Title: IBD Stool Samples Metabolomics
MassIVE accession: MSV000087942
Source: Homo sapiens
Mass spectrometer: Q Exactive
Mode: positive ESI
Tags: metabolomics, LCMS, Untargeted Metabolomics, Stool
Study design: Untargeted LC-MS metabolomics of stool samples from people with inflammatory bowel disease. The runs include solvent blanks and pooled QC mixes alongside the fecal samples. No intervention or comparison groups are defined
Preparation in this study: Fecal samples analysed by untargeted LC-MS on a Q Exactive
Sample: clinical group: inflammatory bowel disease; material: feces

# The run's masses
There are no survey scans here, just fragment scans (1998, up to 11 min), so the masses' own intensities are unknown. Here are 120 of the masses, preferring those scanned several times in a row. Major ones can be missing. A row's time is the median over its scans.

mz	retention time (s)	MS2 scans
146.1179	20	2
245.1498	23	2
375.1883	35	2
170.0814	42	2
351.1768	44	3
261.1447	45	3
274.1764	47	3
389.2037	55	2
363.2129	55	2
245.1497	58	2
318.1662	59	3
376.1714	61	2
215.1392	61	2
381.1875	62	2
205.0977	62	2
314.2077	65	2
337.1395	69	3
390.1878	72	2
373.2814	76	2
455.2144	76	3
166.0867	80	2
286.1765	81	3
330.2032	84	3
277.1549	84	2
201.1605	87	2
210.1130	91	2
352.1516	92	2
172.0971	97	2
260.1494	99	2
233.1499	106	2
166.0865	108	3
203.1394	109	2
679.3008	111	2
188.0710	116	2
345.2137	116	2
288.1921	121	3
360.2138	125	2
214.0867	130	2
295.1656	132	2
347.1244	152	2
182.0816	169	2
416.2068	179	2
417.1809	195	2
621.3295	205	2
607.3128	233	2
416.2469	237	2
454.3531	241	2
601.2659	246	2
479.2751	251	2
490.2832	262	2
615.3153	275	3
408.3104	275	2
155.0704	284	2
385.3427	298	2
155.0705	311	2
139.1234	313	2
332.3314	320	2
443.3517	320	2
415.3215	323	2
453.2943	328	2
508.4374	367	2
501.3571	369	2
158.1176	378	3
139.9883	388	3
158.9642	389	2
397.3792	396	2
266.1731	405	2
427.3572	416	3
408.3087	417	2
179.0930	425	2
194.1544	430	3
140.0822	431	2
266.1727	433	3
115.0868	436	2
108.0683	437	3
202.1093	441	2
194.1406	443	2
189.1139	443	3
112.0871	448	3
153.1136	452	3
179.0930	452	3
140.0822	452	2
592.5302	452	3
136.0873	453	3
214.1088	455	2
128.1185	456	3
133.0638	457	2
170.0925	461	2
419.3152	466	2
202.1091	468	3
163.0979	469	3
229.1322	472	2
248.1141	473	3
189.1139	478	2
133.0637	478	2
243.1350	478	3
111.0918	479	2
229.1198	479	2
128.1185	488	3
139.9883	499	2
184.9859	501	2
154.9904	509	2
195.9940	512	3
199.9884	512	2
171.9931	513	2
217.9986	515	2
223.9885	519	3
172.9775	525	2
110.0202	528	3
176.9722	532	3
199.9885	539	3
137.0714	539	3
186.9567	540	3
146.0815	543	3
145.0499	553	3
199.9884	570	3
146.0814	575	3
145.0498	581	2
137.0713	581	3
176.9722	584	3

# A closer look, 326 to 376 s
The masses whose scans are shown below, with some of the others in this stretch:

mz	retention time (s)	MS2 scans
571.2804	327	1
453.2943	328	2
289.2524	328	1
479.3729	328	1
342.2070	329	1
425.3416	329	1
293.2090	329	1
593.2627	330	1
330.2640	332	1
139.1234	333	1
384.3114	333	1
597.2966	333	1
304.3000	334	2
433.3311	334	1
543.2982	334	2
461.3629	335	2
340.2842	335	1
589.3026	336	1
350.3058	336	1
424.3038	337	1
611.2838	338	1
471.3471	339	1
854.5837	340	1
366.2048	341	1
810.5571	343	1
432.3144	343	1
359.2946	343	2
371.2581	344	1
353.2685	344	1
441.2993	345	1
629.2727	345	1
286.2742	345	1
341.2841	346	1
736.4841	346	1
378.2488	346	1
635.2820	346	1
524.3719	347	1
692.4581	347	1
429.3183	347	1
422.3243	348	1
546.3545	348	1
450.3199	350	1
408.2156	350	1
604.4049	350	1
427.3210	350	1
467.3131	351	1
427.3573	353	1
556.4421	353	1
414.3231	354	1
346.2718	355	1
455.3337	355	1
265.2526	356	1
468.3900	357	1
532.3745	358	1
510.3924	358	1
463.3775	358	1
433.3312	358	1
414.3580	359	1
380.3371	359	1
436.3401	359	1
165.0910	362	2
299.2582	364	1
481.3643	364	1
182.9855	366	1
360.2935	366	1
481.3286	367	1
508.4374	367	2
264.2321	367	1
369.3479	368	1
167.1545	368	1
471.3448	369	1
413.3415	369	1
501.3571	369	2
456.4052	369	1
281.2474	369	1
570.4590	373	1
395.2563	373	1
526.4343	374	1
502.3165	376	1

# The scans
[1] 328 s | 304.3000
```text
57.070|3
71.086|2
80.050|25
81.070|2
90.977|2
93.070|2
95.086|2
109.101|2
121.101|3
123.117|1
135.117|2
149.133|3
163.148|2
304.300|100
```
Cetylpyridinium, CCCCCCCCCCCCCCCC[n+]1ccccc1 or a close isomer (C21H38N, [M]+). Estimated probability 0.92. Class: Pyridines and derivatives.
Annotated peaks:
57.070 C4H9+
71.086 C5H11+
80.050 C5H6N+
81.070 C6H9+
93.070 C7H9+
95.086 C7H11+
109.101 C8H13+
121.101 C9H13+
123.117 C9H15+
135.117 C10H15+
149.133 C11H17+
163.148 C12H19+
304.300 C21H38N+ precursor

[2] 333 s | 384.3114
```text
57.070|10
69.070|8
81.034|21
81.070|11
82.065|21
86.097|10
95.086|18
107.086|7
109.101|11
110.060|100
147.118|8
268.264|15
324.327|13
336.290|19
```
Ion formula probably C22H42NO4+. Estimated probability 0.83.
Annotated peaks:
57.070 C4H9+
69.070 C5H9+
81.034 C5H5O+
81.070 C6H9+
82.065 C5H8N+
86.097 C5H12N+
95.086 C7H11+
107.086 C8H11+
109.101 C8H13+
110.060 C6H8NO+
147.118 C11H15+
268.264 C17H34NO+
336.290 C21H38NO2+

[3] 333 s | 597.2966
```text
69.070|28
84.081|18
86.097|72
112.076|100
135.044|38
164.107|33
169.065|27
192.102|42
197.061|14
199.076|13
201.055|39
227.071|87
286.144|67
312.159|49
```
Likely formula C36H40N2O6 ([M+H]+, ion C36H41N2O6+). Estimated probability 0.98. Class: Benzodioxoles.
Annotated peaks:
69.070 C5H9+
84.081 C5H10N+
86.097 C5H12N+
112.076 C6H10NO+
135.044 C8H7O2+
164.107 C10H14NO+
169.065 C12H9O+
192.102 C11H14NO2+
197.061 C13H9O2+
199.076 C13H11O2+
201.055 C12H9O3+
227.071 C14H11O3+
286.144 C17H20NO3+
312.159 C19H22NO3+

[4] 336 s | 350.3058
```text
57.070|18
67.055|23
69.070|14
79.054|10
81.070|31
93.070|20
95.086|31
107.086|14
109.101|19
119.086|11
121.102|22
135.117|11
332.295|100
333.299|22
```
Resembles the [M+H-H2O]+ spectrum of FA 16:1 (m/z 237.2213); the precursor differs by +C6H11NO. Ion formula C22H40NO2+. The link is tentative.
Annotated peaks:
57.070 C4H9+
67.055 C5H7+
69.070 C5H9+
79.054 C6H7+
81.070 C6H9+
93.070 C7H9+
95.086 C7H11+
107.086 C8H11+
109.101 C8H13+
119.086 C9H11+
121.102 C9H13+
135.117 C10H15+
332.295 C22H38NO+

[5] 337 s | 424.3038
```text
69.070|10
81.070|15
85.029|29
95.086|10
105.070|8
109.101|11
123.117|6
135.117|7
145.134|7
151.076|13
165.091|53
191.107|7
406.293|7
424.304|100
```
Tentative formulas, best first: C20H38N7O3+, score 0.49. Losses from the precursor: H2O to 406.293. By mass alone: 145.134 C7H17N2O+, 135.117 C10H15+, 123.117 C9H15+, 109.101 C8H13+, 105.070 C8H9+, 95.086 C7H11+, 85.029 C4H5O2+, 81.070 C6H9+, 69.070 C5H9+.

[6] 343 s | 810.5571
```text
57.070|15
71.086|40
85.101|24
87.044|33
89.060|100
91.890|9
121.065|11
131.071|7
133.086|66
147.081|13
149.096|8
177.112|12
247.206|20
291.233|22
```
Likely formula C41H76O14 ([M+NH4]+, ion C41H80NO14+). Estimated probability 0.92. Class: Phenol ethers.
Annotated peaks:
57.070 C4H9+
71.086 C5H11+
85.101 C6H13+
87.044 C4H7O2+
89.060 C4H9O2+
121.065 C8H9O+
131.071 C6H11O3+
133.086 C6H13O3+
147.081 C10H11O+
149.096 C10H13O+
177.112 C8H17O4+
247.206 C17H27O+
291.233 C19H31O2+
Possible structures for C41H76O14 [M+NH4]+ (probability):
CCCCCCCCCc1ccc(OCCOCCOCCOCCOCCOCCOCCOCCOCCOCCOCCOCCOCCO)cc1 0.46
CCCCCCC(C)(C)c1ccc(OCCOCCOCCOCCOCCOCCOCCOCCOCCOCCOCCOCCOCCO)cc1 0.07
CCC(C)CCC(CC)c1ccc(OCCOCCOCCOCCOCCOCCOCCOCCOCCOCCOCCOCCOCCO)cc1 0.05
CCCCCC(C)(CC)c1ccc(OCCOCCOCCOCCOCCOCCOCCOCCOCCOCCOCCOCCOCCO)cc1 0.04
something else 0.38

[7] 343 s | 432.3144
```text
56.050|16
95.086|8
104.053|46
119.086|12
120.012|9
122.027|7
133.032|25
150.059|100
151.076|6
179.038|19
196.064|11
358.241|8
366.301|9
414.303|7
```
Likely formula C23H45NO4S ([M+H]+, ion C23H46NO4S+). Estimated probability 0.98.
Annotated peaks:
56.050 C3H6N+
95.086 C7H11+
104.053 C4H10NS+
119.086 C9H11+
120.012 C3H6NO2S+
122.027 C3H8NO2S+
133.032 C5H9O2S+
150.059 C5H12NO2S+
151.076 C9H11O2+
179.038 C6H11O4S+
196.064 C6H14NO4S+
358.241 C19H36NO3S+
366.301 C22H40NO3+

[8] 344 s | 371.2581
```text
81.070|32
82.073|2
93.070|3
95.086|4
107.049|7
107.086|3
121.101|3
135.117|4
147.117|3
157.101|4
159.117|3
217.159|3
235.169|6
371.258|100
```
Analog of 7-Keto-dehydroepiandrosterone (CC12CCC3C(C(=O)C=C4CC(O)CCC43C)C1CCC2=O); mass difference +68.0626, +C5H8. Formula C24H34O3, [M+H]+. The scaffold is a hypothesis.
Annotated peaks:
81.070 C6H9+
93.070 C7H9+
95.086 C7H11+
107.049 C7H7O+
107.086 C8H11+
121.101 C9H13+
135.117 C10H15+
147.117 C11H15+
157.101 C12H13+
159.117 C12H15+
217.159 C15H21O+
371.258 C24H35O3+ precursor

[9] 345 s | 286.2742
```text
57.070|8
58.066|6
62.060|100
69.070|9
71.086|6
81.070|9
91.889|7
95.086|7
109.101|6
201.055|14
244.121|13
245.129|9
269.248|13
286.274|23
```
NAE 15:0, C17H35NO2, [M+H]+; N-acylethanolamine by its class-specific fragments.
Annotated peaks:
57.070 C4H9+
58.066 C3H8N+
62.060 C2H8NO+
69.070 C5H9+
71.086 C5H11+
81.070 C6H9+
95.086 C7H11+
109.101 C8H13+
269.248 C17H33O2+
286.274 C17H36NO2+ precursor

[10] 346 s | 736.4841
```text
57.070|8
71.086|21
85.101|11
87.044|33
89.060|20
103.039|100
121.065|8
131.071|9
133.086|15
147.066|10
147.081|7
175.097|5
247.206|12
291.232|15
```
Likely formula C37H66O13 ([M+NH4]+, ion C37H70NO13+). Estimated probability 0.99.
Annotated peaks:
57.070 C4H9+
71.086 C5H11+
85.101 C6H13+
87.044 C4H7O2+
89.060 C4H9O2+
103.039 C4H7O3+
121.065 C8H9O+
131.071 C6H11O3+
133.086 C6H13O3+
147.066 C6H11O4+
147.081 C10H11O+
175.097 C8H15O4+
247.206 C17H27O+
291.232 C19H31O2+
Possible structures for C37H66O13 [M+NH4]+ (probability):
CCCCCCCCCc1ccc(OCCOCCOCCOCCOCCOCCOCCOCCOCCOCCOCC(=O)O)cc1 0.45
CCC(C)CCC(CC)c1ccc(OCCOCCOCCOCCOCCOCCOCCOCCOCCOCCOCC(=O)O)cc1 0.07
something else 0.48

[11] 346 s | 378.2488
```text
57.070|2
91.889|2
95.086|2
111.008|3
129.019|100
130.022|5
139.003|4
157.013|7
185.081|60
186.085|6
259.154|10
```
C18H32O7, seen as [M+NH4]+. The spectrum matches Tributyl citrate, CCCCOC(=O)CC(O)(CC(=O)OCCCC)C(=O)OCCCC (MSI level 2).
Annotated peaks:
57.070 C4H9+
111.008 C5H3O3+
129.019 C5H5O4+
157.013 C6H5O5+
185.081 C9H13O4+
259.154 C13H23O5+

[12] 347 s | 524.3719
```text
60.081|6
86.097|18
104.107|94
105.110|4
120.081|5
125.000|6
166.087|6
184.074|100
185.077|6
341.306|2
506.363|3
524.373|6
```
[M+H]+ of LPC 18:0, C26H54NO7P (rule-based lipid annotation).
Annotated peaks:
60.081 C3H10N+
86.097 C5H12N+
104.107 C5H14NO+
120.081 C8H10N+
125.000 C2H6O4P+
166.087 C9H12NO2+
184.074 C5H15NO4P+
524.373 C26H55NO7P+ precursor

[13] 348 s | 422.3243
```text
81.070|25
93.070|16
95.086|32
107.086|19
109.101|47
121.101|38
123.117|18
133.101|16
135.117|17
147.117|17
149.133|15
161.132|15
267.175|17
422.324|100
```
Likely formula C23H45NO4 ([M+Na]+, ion C23H45NNaO4+). Estimated probability 0.92. Class: Carboxylic acids and derivatives. This ion alone may not settle the call.
Annotated peaks:
81.070 C6H9+
93.070 C7H9+
95.086 C7H11+
107.086 C8H11+
109.101 C8H13+
121.101 C9H13+
123.117 C9H15+
133.101 C10H13+
135.117 C10H15+
147.117 C11H15+
149.133 C11H17+
161.132 C12H17+
422.324 C23H45NNaO4+ precursor

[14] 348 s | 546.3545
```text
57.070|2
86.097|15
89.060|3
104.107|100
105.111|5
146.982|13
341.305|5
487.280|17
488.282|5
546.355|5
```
Elutes with scan 12, and together they fit one molecule, C26H54NO7P, as [M+H]+ there and [M+Na]+ here. Lipid LPC 18:0 (C26H54NO7P, [M+Na]+), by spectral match. Compound class: lysophosphatidylcholine.
Annotated peaks:
57.070 C4H9+
86.097 C5H12N+
104.107 C5H14NO+
146.982 C2H5NaO4P+
341.305 C21H41O3+
487.280 C23H45NaO7P+
546.355 C26H54NNaO7P+ precursor

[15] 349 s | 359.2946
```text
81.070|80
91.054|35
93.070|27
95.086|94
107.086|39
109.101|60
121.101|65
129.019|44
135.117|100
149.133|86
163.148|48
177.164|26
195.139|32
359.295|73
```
Composition C24H39O2+; not identified further. Estimated probability 1.00.
Annotated peaks:
81.070 C6H9+
91.054 C7H7+
93.070 C7H9+
95.086 C7H11+
107.086 C8H11+
109.101 C8H13+
121.101 C9H13+
135.117 C10H15+
149.133 C11H17+
163.148 C12H19+
177.164 C13H21+
195.139 C12H19O2+
359.295 C24H39O2+ precursor

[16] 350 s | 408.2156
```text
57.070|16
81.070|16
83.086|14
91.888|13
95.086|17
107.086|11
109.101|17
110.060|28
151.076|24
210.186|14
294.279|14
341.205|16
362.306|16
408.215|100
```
By mass alone: 110.060 C6H8NO+, 109.101 C8H13+, 107.086 C8H11+, 95.086 C7H11+, 83.086 C6H11+, 81.070 C6H9+, 57.070 C4H9+.

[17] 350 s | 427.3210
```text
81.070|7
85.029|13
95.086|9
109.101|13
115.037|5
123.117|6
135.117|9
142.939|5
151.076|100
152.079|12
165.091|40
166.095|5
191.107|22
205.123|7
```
Composition C28H43O3+; not identified further. Estimated probability 1.00. Class: Prenol lipids.
Annotated peaks:
81.070 C6H9+
85.029 C4H5O2+
95.086 C7H11+
109.101 C8H13+
123.117 C9H15+
135.117 C10H15+
151.076 C9H11O2+
165.091 C10H13O2+
191.107 C12H15O2+
205.123 C13H17O2+
Possible structures for C28H42O3 [M+H]+ (probability):
13'-Hydroxy-gamma-tocotrienol, CC(=CCCC(C)=CCCC(C)=CCCC1(C)CCc2cc(O)c(C)c(C)c2O1)CO 0.13
CC(=CCCC1(C)CCc2cc(O)c(C)c(C)c2O1)CCC=C(C)CCC(=O)C(C)C (in silico) 0.03
something else 0.84

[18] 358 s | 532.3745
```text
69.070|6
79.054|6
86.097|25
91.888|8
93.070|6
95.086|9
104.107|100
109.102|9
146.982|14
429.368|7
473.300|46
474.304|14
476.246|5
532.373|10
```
Probably LPC O-18:0, C26H56NO6P, as [M+Na]+. Estimated probability 0.81.
Annotated peaks:
69.070 C5H9+
79.054 C6H7+
86.097 C5H12N+
93.070 C7H9+
95.086 C7H11+
104.107 C5H14NO+
109.102 C8H13+
146.982 C2H5NaO4P+
473.300 C23H47NaO6P+
532.373 C26H56NNaO6P+ precursor

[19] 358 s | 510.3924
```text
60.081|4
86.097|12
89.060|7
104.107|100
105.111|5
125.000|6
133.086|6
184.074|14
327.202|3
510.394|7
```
Elutes with scan 18, and together they fit one molecule, C26H56NO6P, as [M+Na]+ there and [M+H]+ here. The ion is then C26H57NO6P+.
Annotated peaks:
60.081 C3H10N+
86.097 C5H12N+
104.107 C5H14NO+
125.000 C2H6O4P+
184.074 C5H15NO4P+
510.394 C26H57NO6P+ precursor

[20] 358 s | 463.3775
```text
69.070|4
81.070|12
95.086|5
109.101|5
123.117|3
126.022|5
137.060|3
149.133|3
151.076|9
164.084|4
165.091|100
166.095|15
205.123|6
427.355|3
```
Likely formula C29H50O4 ([M+H]+, ion C29H51O4+). Estimated probability 0.93.
Annotated peaks:
69.070 C5H9+
81.070 C6H9+
95.086 C7H11+
109.101 C8H13+
151.076 C9H11O2+
165.091 C10H13O2+
205.123 C13H17O2+
Possible structures for C29H50O4 [M+H]+ (probability):
Cc1c(C)c2c(c(C)c1O)CCC(C)(CCCC(C)CCCC(C)(O)CCCC(C)(C)O)O2 0.18
Cc1c(C)c2c(c(C)c1O)CCC(C)(CCCC(C)CC(O)CC(C)CCCC(C)(C)O)O2 0.05
CC1=C(C)C(=O)C(CCC(C)(O)CCCC(C)CCCC(C)CCCC(C)CO)=C(C)C1=O 0.05
something else 0.72

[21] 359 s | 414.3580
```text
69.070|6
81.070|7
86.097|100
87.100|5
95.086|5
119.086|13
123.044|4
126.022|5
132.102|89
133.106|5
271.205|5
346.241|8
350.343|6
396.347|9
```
Composition C24H48NO4+; not identified further. Estimated probability 1.00. Class: Carboxylic acids and derivatives.
Annotated peaks:
69.070 C5H9+
81.070 C6H9+
86.097 C5H12N+
95.086 C7H11+
119.086 C9H11+
132.102 C6H14NO2+
350.343 C23H44NO+
396.347 C24H46NO3+

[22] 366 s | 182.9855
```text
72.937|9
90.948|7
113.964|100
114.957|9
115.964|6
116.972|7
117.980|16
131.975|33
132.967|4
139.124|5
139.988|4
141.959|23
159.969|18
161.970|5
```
Reads as inorganic or metal-containing ion. Estimated probability 0.80.

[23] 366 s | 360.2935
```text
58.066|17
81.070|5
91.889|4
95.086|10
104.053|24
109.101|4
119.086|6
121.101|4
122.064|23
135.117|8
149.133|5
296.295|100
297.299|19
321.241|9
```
Likely formula C20H41NO2S ([M+H]+, ion C20H42NO2S+). This scan alone may not settle the call. Estimated probability 0.72.
Annotated peaks:
58.066 C3H8N+
81.070 C6H9+
95.086 C7H11+
104.053 C4H10NS+
109.101 C8H13+
119.086 C9H11+
121.101 C9H13+
122.064 C4H12NOS+
135.117 C10H15+
149.133 C11H17+
296.295 C19H38NO+

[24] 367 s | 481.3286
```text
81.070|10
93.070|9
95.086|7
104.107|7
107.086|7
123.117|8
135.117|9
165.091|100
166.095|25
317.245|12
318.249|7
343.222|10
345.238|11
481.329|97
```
Ion formula probably C29H46NaO4+. Estimated probability 0.66.
Annotated peaks:
81.070 C6H9+
93.070 C7H9+
95.086 C7H11+
107.086 C8H11+
123.117 C9H15+
135.117 C10H15+
165.091 C10H13O2+
317.245 C19H34NaO2+
481.329 C29H46NaO4+ precursor

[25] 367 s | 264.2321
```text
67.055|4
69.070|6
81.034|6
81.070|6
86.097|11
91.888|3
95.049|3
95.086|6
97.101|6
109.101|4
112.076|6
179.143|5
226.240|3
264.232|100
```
Composition C17H30NO+; not identified further. Estimated probability 0.95.
Annotated peaks:
67.055 C5H7+
69.070 C5H9+
81.034 C5H5O+
81.070 C6H9+
86.097 C5H12N+
95.049 C6H7O+
95.086 C7H11+
97.101 C7H13+
109.101 C8H13+
112.076 C6H10NO+
179.143 C12H19O+
264.232 C17H30NO+ precursor

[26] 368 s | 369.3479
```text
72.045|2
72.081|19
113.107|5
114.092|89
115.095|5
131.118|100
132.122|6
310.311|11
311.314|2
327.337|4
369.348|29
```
Tentatively CCCCCCCCCCCCCCCC(=O)NCCCCNC(C)=O or a related isomer (C22H44N2O2, [M+H]+). The candidate was generated in silico. Estimated probability 0.79. Class: Carboximidic acids and derivatives.
Annotated peaks:
72.081 C4H10N+
113.107 C6H13N2+
114.092 C6H12NO+
131.118 C6H15N2O+
310.311 C20H40NO+
369.348 C22H45N2O2+ precursor

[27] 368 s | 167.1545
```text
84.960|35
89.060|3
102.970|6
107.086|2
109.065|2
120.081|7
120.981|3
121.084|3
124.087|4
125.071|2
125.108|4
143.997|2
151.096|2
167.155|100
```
Ion formula probably C10H19N2+. This spectrum alone may not be enough to confirm it.

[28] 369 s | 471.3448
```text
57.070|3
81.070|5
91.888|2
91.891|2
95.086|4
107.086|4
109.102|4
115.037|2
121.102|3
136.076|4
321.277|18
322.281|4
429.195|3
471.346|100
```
Ion formula probably C28H48NaO4+. Estimated probability 0.57.
Annotated peaks:
57.070 C4H9+
81.070 C6H9+
95.086 C7H11+
107.086 C8H11+
109.102 C8H13+
115.037 C3H8NaO3+
121.102 C9H13+
321.277 C19H38NaO2+
471.346 C28H48NaO4+ precursor

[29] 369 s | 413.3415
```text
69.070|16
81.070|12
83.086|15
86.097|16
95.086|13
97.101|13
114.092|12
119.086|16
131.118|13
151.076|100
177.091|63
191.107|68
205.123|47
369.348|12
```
By mass alone: 131.118 C6H15N2O+, 119.086 C9H11+, 114.092 C6H12NO+, 97.101 C7H13+, 95.086 C7H11+, 86.097 C5H12N+, 83.086 C6H11+, 81.070 C6H9+, 69.070 C5H9+. Commonly read as 86.097 (leucine or isoleucine immonium), though other structures fit.

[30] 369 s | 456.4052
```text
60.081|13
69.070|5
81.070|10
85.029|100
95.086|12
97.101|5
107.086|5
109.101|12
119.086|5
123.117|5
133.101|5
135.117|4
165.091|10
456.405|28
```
Level 3: CAR 20:0 | C27H53NO4 | [M+H]+. The spectrum gives chain length, not branching or attachment site.
Annotated peaks:
60.081 C3H10N+
69.070 C5H9+
81.070 C6H9+
85.029 C4H5O2+
95.086 C7H11+
97.101 C7H13+
107.086 C8H11+
109.101 C8H13+
119.086 C9H11+
123.117 C9H15+
133.101 C10H13+
135.117 C10H15+
165.091 C10H13O2+
456.405 C27H54NO4+ precursor

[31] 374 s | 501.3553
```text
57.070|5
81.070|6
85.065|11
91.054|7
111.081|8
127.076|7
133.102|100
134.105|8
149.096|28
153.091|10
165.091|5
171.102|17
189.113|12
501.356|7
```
Tentative formulas, best first: C26H49N2O7+, score 0.09. By mass alone: 171.102 C9H15O3+, 153.091 C9H13O2+, 149.096 C10H13O+, 133.102 C10H13+, 127.076 C7H11O2+, 111.081 C7H11O+, 91.054 C7H7+, 85.065 C5H9O+, 81.070 C6H9+, 57.070 C4H9+.

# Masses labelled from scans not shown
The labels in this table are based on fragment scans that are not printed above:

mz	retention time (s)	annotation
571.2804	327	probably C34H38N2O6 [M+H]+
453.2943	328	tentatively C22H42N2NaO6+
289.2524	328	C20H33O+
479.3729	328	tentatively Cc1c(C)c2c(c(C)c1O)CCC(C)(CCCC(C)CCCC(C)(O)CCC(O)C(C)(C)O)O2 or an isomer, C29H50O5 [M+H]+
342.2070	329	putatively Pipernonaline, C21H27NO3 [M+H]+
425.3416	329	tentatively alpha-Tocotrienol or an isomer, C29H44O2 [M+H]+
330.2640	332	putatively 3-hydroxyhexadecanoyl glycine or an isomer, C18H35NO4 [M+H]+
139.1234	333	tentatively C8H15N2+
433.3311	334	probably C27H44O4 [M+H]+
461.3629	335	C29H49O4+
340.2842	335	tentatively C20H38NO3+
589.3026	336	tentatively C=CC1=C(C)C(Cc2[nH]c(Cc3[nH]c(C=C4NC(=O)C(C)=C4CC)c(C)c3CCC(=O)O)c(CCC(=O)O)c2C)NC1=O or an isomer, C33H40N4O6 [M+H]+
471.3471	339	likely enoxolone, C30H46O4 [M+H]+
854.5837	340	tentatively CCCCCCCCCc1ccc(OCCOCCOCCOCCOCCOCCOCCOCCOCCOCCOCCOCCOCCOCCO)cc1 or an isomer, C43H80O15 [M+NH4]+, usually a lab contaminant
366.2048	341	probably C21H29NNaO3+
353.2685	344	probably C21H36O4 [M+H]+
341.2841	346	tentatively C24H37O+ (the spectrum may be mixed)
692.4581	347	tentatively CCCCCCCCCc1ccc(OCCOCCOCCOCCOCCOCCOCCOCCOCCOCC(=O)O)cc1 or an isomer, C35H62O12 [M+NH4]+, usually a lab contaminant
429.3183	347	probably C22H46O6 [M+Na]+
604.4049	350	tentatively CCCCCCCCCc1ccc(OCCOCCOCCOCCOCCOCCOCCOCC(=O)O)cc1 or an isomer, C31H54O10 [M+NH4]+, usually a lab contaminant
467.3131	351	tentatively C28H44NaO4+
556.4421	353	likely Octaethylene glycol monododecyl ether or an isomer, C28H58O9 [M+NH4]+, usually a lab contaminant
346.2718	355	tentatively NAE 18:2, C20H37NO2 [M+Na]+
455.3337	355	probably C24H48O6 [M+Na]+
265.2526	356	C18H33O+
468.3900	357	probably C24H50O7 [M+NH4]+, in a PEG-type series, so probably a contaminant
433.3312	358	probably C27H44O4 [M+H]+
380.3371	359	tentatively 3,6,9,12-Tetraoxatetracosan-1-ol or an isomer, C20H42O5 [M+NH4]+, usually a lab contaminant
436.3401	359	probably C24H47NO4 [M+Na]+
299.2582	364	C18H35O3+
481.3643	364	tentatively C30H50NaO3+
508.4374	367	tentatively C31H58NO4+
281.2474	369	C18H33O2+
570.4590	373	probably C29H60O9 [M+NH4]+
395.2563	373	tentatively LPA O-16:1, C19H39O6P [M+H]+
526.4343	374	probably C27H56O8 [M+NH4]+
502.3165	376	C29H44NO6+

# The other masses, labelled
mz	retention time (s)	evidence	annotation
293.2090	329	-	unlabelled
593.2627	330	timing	probably [M+Na]+ of the molecule that gives 571.2804 (C34H38N2O6)
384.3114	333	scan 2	tentatively C22H42NO4+
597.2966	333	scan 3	probably C36H40N2O6 [M+H]+
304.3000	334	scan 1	Cetylpyridinium or an isomer, C21H38N [M]+, usually a lab contaminant
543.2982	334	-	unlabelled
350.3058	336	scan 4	C22H40NO2+
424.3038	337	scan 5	unlabelled
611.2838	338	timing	probably [M+Na]+ of the molecule that gives 589.3026 (C33H40N4O6)
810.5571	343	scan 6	probably C41H76O14 [M+NH4]+
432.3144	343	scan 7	probably C23H45NO4S [M+H]+
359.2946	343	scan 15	C24H39O2+
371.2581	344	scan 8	probably C24H34O3 [M+H]+
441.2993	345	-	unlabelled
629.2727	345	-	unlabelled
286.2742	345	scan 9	NAE 15:0, C17H35NO2 [M+H]+
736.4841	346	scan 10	probably C37H66O13 [M+NH4]+, in a PEG-type series, so probably a contaminant
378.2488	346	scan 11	putatively Tributyl citrate, C18H32O7 [M+NH4]+, usually a lab contaminant
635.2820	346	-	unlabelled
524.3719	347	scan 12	LPC 18:0, C26H54NO7P [M+H]+
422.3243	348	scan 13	probably C23H45NO4 [M+Na]+
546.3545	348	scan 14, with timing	probably [M+Na]+ of the molecule that gives 524.3719 (LPC 18:0)
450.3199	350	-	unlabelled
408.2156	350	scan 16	unlabelled
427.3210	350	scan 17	C28H43O3+
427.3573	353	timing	probably [M+H-2H2O]+ of the molecule that gives 463.3775 (C29H50O4)
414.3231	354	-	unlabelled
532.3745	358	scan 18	likely LPC O-18:0, C26H56NO6P [M+Na]+
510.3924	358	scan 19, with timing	probably [M+H]+ of the molecule that gives 532.3745 (likely LPC O-18:0)
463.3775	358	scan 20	probably C29H50O4 [M+H]+
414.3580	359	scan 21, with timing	probably [M+H]+ of the molecule that gives 436.3401 (C24H47NO4)
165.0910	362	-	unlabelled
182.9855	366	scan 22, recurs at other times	probably an inorganic or metal-containing ion (perhaps background, or a peak's tail)
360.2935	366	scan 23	probably C20H41NO2S [M+H]+
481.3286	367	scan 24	tentatively C29H46NaO4+
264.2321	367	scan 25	C17H30NO+
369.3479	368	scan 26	tentatively CCCCCCCCCCCCCCCC(=O)NCCCCNC(C)=O or an isomer, C22H44N2O2 [M+H]+
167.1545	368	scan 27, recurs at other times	tentatively C10H19N2+ (perhaps background, or a peak's tail)
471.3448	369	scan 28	tentatively C28H48NaO4+
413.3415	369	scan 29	unlabelled
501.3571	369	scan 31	unlabelled
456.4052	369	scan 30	CAR 20:0, C27H53NO4 [M+H]+

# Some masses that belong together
- At 327 s, 2 masses probably come from one molecule, C34H38N2O6: 571.2804 [M+H]+ and 593.2627 [M+Na]+.
- At 336 s, 2 masses probably come from one molecule, tentatively C=CC1=C(C)C(Cc2[nH]c(Cc3[nH]c(C=C4NC(=O)C(C)=C4CC)c(C)c3CCC(=O)O)c(CCC(=O)O)c2C)NC1=O or an isomer (C33H40N4O6): 589.3026 [M+H]+ and 611.2838 [M+Na]+.
- At 347 s, 2 masses probably come from one molecule, LPC 18:0 (C26H54NO7P): 524.3719 [M+H]+ and 546.3545 [M+Na]+.
- At 358 s, 2 masses probably come from one molecule, likely LPC O-18:0 (C26H56NO6P): 532.3745 [M+Na]+ and 510.3924 [M+H]+.
- At 358 s, 2 masses probably come from one molecule, C29H50O4: 463.3775 [M+H]+ and 427.3573 [M+H-2H2O]+.
- At 359 s, 2 masses probably come from one molecule, C24H47NO4: 436.3401 [M+Na]+ and 414.3580 [M+H]+.